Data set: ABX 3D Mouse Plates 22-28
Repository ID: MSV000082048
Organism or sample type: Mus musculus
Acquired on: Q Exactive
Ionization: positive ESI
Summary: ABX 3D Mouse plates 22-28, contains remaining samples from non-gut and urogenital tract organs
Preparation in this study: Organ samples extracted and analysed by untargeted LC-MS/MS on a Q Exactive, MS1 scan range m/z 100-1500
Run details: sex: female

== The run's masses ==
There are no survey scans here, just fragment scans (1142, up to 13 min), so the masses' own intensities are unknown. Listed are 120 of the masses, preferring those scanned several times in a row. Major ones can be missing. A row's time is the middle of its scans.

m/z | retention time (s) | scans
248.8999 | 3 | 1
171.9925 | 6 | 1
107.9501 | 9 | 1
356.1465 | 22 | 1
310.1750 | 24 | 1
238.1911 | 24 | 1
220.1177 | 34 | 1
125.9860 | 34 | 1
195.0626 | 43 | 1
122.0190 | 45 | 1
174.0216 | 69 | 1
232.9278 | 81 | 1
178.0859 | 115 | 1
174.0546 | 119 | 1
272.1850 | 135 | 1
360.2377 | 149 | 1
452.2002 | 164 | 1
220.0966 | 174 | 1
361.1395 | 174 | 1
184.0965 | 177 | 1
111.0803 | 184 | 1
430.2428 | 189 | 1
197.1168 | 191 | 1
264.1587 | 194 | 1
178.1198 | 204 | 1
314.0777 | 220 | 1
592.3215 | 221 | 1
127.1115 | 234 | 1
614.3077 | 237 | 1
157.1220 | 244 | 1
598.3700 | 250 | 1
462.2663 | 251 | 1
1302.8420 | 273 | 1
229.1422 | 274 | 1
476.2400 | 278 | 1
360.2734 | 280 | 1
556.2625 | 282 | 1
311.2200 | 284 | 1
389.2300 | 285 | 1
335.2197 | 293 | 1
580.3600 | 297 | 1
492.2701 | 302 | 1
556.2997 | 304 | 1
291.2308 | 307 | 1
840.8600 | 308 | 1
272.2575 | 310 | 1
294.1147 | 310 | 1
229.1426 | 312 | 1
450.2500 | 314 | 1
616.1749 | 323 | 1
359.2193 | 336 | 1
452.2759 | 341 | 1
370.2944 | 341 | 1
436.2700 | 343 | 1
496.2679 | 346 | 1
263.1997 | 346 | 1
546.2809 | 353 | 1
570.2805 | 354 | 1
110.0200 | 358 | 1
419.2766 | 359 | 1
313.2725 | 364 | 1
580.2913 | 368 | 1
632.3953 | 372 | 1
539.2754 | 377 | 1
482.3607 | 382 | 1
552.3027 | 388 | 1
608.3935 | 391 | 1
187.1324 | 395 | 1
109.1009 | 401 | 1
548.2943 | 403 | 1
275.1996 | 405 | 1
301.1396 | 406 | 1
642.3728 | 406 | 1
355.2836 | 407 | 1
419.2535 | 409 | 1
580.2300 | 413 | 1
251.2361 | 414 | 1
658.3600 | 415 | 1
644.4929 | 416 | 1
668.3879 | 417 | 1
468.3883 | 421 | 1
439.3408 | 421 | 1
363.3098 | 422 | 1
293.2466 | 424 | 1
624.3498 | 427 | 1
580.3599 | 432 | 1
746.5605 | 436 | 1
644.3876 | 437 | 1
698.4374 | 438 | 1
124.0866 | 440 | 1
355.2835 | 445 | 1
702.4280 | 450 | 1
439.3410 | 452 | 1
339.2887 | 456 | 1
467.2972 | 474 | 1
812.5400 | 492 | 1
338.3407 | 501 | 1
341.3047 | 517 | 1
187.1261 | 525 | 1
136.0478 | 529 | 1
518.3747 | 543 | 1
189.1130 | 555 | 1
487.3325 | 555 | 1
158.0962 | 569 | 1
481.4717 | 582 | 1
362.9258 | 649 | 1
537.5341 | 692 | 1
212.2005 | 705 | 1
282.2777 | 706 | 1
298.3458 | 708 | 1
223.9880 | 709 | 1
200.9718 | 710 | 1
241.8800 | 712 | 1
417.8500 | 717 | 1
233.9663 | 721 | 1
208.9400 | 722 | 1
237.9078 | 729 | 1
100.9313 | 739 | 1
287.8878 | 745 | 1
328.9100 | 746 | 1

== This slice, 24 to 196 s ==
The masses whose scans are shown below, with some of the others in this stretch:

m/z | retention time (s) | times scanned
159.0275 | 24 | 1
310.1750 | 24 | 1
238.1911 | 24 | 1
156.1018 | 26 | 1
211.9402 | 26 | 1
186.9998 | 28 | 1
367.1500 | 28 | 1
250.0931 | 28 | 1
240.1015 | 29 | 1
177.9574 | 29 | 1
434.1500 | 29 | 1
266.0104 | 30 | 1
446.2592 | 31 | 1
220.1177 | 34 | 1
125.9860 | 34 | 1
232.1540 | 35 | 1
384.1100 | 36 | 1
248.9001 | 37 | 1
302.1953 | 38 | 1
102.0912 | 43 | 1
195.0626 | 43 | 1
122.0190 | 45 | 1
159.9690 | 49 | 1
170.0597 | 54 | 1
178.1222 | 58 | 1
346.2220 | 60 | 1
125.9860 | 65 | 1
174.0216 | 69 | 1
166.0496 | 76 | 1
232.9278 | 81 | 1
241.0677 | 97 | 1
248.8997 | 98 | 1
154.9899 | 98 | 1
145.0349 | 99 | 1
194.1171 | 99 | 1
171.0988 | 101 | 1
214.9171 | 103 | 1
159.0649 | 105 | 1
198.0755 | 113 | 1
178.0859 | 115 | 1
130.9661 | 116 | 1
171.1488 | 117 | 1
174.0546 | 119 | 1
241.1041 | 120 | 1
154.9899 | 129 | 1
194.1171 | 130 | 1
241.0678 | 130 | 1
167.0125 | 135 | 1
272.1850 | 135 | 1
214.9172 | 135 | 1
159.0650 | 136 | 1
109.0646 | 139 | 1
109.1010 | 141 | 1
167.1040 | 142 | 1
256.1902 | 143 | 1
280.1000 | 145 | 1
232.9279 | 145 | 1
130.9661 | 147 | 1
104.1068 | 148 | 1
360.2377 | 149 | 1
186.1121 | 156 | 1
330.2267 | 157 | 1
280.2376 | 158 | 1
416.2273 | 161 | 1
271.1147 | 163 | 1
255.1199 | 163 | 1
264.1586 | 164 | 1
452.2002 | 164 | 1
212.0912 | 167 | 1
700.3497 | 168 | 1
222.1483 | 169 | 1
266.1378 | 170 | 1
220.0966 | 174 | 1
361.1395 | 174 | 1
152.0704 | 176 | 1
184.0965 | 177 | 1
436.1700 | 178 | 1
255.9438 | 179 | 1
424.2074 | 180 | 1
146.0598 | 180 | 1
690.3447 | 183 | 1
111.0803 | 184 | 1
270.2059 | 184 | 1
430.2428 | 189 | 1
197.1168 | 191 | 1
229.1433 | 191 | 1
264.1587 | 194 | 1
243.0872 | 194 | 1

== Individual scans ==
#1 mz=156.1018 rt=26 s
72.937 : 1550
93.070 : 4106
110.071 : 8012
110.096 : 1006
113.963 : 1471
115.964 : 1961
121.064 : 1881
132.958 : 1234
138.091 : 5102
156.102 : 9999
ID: Precursor loses H2O to 138.091, H2O + NH3 to 121.064, CH2O2 to 110.096. Small ions: 138.091 C8H12NO+, 110.096 C7H12N+, 110.071 C5H8N3+, 93.070 C7H9+. Possible markers: 110.071 (histidine immonium). No formula scored well. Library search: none.

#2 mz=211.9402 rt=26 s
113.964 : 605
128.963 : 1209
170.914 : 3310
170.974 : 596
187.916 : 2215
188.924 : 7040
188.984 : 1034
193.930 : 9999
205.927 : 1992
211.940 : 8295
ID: Reads as inorganic or metal-containing ion.

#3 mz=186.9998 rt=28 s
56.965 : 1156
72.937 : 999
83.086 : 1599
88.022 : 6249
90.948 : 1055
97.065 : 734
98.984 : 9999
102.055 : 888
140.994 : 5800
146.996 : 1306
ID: [M+H]+ of C3H7O7P; a weak lead is 3-phosphoglyceric acid, O=C(O)C(O)COP(=O)(O)O or something close to it. This scan alone may not settle the call.
Structure candidates for C3H7O7P [M+H]+, most likely first:
- 30% 3-phosphoglyceric acid, O=C(O)C(O)COP(=O)(O)O
- 18% 2-phosphoglyceric acid, O=C(O)C(CO)OP(=O)(O)O
- 52% other
Peak assignments:
- 98.984 H4O4P+ loss of C3H4O3
- 140.994 C2H6O5P+ loss of CH2O2

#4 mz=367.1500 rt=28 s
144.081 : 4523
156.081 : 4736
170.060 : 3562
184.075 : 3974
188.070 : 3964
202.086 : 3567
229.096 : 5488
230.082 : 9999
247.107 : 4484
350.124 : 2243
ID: Precursor loses NH3 to 350.124. Small ions: 156.081 C11H10N+, 144.081 C10H10N+. Ranked ion formulas (unconfirmed): C17H23N2O7+, score 0.30. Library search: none.

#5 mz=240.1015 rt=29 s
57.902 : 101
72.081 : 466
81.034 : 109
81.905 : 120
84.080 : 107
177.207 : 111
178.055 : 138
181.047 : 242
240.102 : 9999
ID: Small ions: 84.080 C5H10N+, 81.034 C5H5O+, 72.081 C4H10N+. Possible markers: 84.080 (lysine or pipecolate immonium). No formula scored well. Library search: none.

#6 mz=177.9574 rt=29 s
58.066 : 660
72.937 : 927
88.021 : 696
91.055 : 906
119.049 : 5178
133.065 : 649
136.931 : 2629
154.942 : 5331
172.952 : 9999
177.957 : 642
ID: Reads as inorganic or metal-containing ion. This scan alone may not settle the call.

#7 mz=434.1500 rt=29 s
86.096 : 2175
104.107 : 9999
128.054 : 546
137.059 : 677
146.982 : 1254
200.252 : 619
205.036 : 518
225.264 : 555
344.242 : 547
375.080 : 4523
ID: Small ions: 104.107 C5H14NO+, 86.096 C5H12N+. Possible markers: 104.107 (choline), 86.096 (leucine or isoleucine immonium). No formula scored well. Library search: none.

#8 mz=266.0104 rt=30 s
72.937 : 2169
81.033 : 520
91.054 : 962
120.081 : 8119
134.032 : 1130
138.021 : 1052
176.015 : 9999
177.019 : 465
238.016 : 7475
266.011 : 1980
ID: Likely iron adduct ion: FeC10H12NO4+. This scan alone may not settle the call.

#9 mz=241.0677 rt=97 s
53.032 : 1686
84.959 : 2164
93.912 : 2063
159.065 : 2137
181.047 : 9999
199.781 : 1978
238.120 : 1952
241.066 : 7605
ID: Tentatively triacetin, CC(=O)OCC(COC(C)=O)OC(C)=O (C9H14O6, [M+Na]+). This scan alone may not settle the call.
Structure candidates for C9H14O6 [M+Na]+, most likely first:
- 52% triacetin, CC(=O)OCC(COC(C)=O)OC(C)=O
- 4% dimethyl 3-acetyloxypentanedioate, COC(=O)CC(CC(=O)OC)OC(C)=O
- 44% other
Peak assignments:
- 159.065 C7H11O4+ loss of C2H3NaO2
- 181.047 C7H10NaO4+ loss of C2H4O2
- 241.066 C9H14NaO6+ (precursor)

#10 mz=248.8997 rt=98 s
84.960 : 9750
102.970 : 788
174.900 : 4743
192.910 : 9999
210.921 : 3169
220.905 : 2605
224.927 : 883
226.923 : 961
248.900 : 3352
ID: Reads as inorganic or metal-containing ion.

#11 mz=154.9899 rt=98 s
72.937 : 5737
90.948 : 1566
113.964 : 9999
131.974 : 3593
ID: Reads as inorganic or metal-containing ion.

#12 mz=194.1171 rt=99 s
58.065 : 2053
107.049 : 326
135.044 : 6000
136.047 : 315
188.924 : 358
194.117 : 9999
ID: Tentatively (4-carboxyphenyl)methyl-trimethylazanium, C[N+](C)(C)Cc1ccc(C(=O)O)cc1 (C11H16NO2, [M]+).
Structure candidates for C11H16NO2 [M]+, most likely first:
- 58% (4-carboxyphenyl)methyl-trimethylazanium, C[N+](C)(C)Cc1ccc(C(=O)O)cc1
- 6% (3-carboxyphenyl)methyl-trimethylazanium, C[N+](C)(C)Cc1cccc(C(=O)O)c1
- 36% other
Peak assignments:
- 58.065 C3H8N+ loss of C8H8O2
- 107.049 C7H7O+ loss of C4H9NO
- 135.044 C8H7O2+ loss of C3H9N
- 194.117 C11H16NO2+ (precursor)

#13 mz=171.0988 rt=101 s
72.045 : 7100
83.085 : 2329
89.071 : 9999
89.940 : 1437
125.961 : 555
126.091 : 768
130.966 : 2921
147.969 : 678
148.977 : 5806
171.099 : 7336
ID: Small ions: 126.091 C7H12NO+. No formula scored well. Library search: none.

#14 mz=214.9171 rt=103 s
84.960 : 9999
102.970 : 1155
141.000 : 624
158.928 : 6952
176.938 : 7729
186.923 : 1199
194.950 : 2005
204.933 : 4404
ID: Reads as inorganic or metal-containing ion.

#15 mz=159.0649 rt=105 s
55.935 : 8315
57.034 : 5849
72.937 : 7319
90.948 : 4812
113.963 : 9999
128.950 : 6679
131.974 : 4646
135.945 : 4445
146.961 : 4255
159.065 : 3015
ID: Ion formula probably C7H11O4+. This scan alone may not settle the call. Some main peaks are unassigned, so the spectrum may be mixed.

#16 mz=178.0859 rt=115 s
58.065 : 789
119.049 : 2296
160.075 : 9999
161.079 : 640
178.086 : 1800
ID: [M+H]+ of C10H11NO2, probably 5-Hydroxytryptophol, OCCc1c[nH]c2ccc(O)cc12.
Structure candidates for C10H11NO2 [M+H]+, most likely first:
- 74% 5-Hydroxytryptophol, OCCc1c[nH]c2ccc(O)cc12
- 26% other
Peak assignments:
- 58.065 C3H8N+ loss of C7H4O2
- 119.049 C8H7O+ loss of C2H5NO
- 160.075 C10H10NO+ loss of H2O
- 178.086 C10H12NO2+ (precursor)

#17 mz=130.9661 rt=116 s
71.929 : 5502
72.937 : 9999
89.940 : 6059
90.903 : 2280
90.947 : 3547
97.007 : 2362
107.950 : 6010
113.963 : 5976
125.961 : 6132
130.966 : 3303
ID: Likely iron adduct ion: FeC2H5NO2+.

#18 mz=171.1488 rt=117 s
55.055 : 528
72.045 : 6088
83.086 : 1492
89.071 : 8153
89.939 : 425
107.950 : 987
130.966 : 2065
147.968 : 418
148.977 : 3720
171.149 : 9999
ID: Tentatively 3-Cyclohexyl-1,1-dimethylurea, CN(C)C(=O)NC1CCCCC1 (C9H18N2O, [M+H]+).
Structure candidates for C9H18N2O [M+H]+, most likely first:
- 59% 3-Cyclohexyl-1,1-dimethylurea, CN(C)C(=O)NC1CCCCC1
- 41% other
Peak assignments:
- 55.055 C4H7+ loss of C5H12N2O
- 72.045 C3H6NO+ loss of C6H13N
- 83.086 C6H11+ loss of C3H8N2O
- 89.071 C3H9N2O+ loss of C6H10
- 171.149 C9H19N2O+ (precursor)

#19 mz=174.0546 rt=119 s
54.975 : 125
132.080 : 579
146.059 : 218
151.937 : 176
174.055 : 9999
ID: Likely formula C10H7NO2 ([M+H]+, ion C10H8NO2+).

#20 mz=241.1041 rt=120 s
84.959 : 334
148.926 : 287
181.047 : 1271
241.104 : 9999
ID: Ion formula probably C10H18NaO5+. This scan alone may not settle the call.
Peak assignments:
- 181.047 C7H10NaO4+ loss of C3H8O
- 241.104 C10H18NaO5+ (precursor)

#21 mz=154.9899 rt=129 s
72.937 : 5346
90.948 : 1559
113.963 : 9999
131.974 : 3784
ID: Reads as inorganic or metal-containing ion.

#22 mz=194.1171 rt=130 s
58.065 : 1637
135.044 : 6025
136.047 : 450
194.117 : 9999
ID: Tentatively (4-carboxyphenyl)methyl-trimethylazanium, C[N+](C)(C)Cc1ccc(C(=O)O)cc1 (C11H16NO2, [M]+).
Structure candidates for C11H16NO2 [M]+, most likely first:
- 58% (4-carboxyphenyl)methyl-trimethylazanium, C[N+](C)(C)Cc1ccc(C(=O)O)cc1
- 6% (3-carboxyphenyl)methyl-trimethylazanium, C[N+](C)(C)Cc1cccc(C(=O)O)c1
- 36% other
Peak assignments:
- 58.065 C3H8N+ loss of C8H8O2
- 135.044 C8H7O2+ loss of C3H9N
- 194.117 C11H16NO2+ (precursor)

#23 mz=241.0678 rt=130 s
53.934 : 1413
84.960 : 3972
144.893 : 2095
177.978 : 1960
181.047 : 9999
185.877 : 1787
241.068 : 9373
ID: Tentatively triacetin, CC(=O)OCC(COC(C)=O)OC(C)=O (C9H14O6, [M+Na]+).

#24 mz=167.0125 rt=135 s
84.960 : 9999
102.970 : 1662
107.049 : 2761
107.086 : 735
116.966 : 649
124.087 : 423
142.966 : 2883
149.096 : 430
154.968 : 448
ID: Reads as inorganic or metal-containing ion. This scan alone may not settle the call.

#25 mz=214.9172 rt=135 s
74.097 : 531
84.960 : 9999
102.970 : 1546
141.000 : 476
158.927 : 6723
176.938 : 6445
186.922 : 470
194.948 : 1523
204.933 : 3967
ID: Reads as inorganic or metal-containing ion.

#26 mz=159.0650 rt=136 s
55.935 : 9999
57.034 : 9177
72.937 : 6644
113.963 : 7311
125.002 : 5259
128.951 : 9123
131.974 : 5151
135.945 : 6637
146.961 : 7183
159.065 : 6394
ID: Ion formula probably C7H11O4+. This scan alone may not settle the call. Some main peaks are unassigned, so the spectrum may be mixed.

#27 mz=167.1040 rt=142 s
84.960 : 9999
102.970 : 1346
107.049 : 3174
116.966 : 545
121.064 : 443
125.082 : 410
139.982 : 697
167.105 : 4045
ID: Reads as inorganic or metal-containing ion.

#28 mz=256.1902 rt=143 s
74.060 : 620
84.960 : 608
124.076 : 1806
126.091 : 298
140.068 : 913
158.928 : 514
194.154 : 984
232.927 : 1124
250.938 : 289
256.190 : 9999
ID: Small ions: 126.091 C7H12NO+, 124.076 C7H10NO+, 74.060 C3H8NO+. No formula scored well. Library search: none.

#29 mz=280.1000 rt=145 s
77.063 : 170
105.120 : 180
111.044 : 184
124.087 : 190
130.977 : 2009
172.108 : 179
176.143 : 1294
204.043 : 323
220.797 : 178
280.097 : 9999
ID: Small ions: 172.108 C7H14N3O2+, 124.087 C6H10N3+, 111.044 C6H7O2+. No formula scored well. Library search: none.

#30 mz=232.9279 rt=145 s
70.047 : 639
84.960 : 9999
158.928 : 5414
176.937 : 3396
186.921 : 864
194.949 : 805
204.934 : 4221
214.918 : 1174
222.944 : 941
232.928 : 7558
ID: Reads as inorganic or metal-containing ion.

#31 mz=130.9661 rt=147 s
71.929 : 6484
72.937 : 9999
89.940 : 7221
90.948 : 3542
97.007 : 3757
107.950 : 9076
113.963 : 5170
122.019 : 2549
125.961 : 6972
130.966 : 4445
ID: Likely iron adduct ion: FeC2H5NO2+.

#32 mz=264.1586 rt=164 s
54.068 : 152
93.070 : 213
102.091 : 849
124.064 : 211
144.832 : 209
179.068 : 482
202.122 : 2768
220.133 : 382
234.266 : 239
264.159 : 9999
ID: Composition C15H22NO3+; not identified further.
Peak assignments:
- 93.070 C7H9+ loss of C8H13NO3
- 102.091 C5H12NO+ loss of C10H10O2
- 202.122 C13H16NO+ loss of C2H6O2
- 220.133 C13H18NO2+ loss of C2H4O
- 264.159 C15H22NO3+ (precursor)

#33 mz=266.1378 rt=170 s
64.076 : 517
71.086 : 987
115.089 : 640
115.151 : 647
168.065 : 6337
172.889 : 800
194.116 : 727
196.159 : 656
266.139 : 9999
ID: Composition C14H20NO4+; not identified further.
Peak assignments:
- 71.086 C5H11+ loss of C9H9NO4
- 168.065 C8H10NO3+ loss of C6H10O
- 266.139 C14H20NO4+ (precursor)

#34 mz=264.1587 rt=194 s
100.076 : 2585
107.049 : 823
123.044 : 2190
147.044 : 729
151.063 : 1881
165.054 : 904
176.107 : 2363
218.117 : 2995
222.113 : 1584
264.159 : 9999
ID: Composition C15H22NO3+; not identified further.
Peak assignments:
- 100.076 C5H10NO+ loss of C10H12O2
- 107.049 C7H7O+ loss of C8H15NO2
- 123.044 C7H7O2+ loss of C8H15NO
- 147.044 C9H7O2+ loss of C6H15NO
- 151.063 C8H9NO2+•
- 165.054 C9H9O3+ loss of C6H13N
- 176.107 C11H14NO+ loss of C4H8O2
- 218.117 C13H16NO2+ loss of C2H6O
- 222.113 C12H16NO3+ loss of C3H6
- 264.159 C15H22NO3+ (precursor)

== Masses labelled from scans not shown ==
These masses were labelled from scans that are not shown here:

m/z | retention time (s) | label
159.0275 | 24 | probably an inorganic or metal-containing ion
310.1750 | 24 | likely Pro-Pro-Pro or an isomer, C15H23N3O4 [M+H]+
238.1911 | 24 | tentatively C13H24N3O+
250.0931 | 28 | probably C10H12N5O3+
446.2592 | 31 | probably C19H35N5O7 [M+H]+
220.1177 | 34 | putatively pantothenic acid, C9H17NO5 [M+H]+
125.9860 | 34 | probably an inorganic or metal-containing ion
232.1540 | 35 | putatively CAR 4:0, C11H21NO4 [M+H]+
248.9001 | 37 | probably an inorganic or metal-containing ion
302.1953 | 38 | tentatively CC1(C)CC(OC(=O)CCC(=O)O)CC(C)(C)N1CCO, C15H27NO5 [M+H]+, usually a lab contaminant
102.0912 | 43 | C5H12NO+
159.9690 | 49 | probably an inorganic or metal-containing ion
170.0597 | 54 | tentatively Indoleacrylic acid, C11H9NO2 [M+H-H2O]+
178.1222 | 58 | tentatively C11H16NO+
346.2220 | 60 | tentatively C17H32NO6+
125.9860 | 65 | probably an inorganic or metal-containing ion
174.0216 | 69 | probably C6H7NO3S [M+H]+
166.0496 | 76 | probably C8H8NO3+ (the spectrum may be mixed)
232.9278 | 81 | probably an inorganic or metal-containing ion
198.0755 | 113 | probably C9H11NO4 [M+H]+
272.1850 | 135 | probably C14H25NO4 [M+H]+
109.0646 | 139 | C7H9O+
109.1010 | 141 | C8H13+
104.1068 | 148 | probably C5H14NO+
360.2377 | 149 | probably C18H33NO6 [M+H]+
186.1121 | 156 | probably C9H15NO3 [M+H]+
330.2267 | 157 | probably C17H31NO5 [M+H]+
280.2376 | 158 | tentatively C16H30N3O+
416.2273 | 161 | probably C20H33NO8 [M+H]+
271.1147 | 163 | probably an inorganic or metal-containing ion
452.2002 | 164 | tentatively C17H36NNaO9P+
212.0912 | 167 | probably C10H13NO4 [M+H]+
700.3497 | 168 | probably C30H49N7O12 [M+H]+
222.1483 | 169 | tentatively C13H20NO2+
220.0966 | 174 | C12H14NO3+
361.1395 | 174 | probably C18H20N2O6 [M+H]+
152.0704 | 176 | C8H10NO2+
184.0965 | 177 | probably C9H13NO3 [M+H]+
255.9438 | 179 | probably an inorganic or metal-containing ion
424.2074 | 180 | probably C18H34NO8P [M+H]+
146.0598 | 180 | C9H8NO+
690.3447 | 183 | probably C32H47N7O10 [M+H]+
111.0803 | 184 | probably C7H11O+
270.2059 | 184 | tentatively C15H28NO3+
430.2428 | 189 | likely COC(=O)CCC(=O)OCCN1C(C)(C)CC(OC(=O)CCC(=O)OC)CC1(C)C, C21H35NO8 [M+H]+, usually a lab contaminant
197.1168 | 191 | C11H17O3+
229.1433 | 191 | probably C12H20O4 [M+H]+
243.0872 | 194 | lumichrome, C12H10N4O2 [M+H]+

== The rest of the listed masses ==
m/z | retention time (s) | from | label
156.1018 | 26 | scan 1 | unassigned
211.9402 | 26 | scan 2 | probably an inorganic or metal-containing ion
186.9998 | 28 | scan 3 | tentatively 3-phosphoglyceric acid or an isomer, C3H7O7P [M+H]+
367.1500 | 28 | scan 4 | unassigned
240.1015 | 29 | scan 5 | unassigned
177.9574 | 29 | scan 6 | probably an inorganic or metal-containing ion
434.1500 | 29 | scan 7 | unassigned
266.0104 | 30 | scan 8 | probably an iron adduct ion
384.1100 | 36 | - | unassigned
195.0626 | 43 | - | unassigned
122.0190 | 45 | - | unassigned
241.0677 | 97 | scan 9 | tentatively triacetin, C9H14O6 [M+Na]+
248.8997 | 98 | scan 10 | probably an inorganic or metal-containing ion
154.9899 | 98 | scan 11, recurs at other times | probably an inorganic or metal-containing ion (perhaps background, or a peak's tail)
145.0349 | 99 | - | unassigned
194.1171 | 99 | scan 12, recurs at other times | tentatively (4-carboxyphenyl)methyl-trimethylazanium, C11H16NO2 [M]+, usually a lab contaminant (perhaps background, or a peak's tail)
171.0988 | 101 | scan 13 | unassigned
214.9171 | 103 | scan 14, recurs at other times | probably an inorganic or metal-containing ion (perhaps background, or a peak's tail)
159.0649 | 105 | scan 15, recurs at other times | tentatively C7H11O4+ (the spectrum may be mixed) (perhaps background, or a peak's tail)
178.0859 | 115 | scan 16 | likely 5-Hydroxytryptophol, C10H11NO2 [M+H]+
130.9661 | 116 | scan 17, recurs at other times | probably an iron adduct ion (perhaps background, or a peak's tail)
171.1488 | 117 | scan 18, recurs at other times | tentatively 3-Cyclohexyl-1,1-dimethylurea, C9H18N2O [M+H]+ (perhaps background, or a peak's tail)
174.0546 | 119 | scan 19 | probably C10H7NO2 [M+H]+
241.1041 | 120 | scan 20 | tentatively C10H18NaO5+
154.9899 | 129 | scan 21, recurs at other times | probably an inorganic or metal-containing ion (perhaps background, or a peak's tail)
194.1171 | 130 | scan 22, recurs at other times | tentatively (4-carboxyphenyl)methyl-trimethylazanium, C11H16NO2 [M]+, usually a lab contaminant (perhaps background, or a peak's tail)
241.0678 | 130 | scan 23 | tentatively triacetin, C9H14O6 [M+Na]+
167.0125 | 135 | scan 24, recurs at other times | probably an inorganic or metal-containing ion (perhaps background, or a peak's tail)
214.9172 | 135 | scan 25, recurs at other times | probably an inorganic or metal-containing ion (perhaps background, or a peak's tail)
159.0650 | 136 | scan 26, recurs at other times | tentatively C7H11O4+ (the spectrum may be mixed) (perhaps background, or a peak's tail)
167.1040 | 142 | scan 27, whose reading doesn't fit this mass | unassigned
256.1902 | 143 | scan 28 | unassigned
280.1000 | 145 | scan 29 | unassigned
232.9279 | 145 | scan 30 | probably an inorganic or metal-containing ion
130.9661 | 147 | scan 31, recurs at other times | probably an iron adduct ion (perhaps background, or a peak's tail)
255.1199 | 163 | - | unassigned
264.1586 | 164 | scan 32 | C15H22NO3+
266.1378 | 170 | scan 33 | C14H20NO4+
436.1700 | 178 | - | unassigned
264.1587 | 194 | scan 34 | C15H22NO3+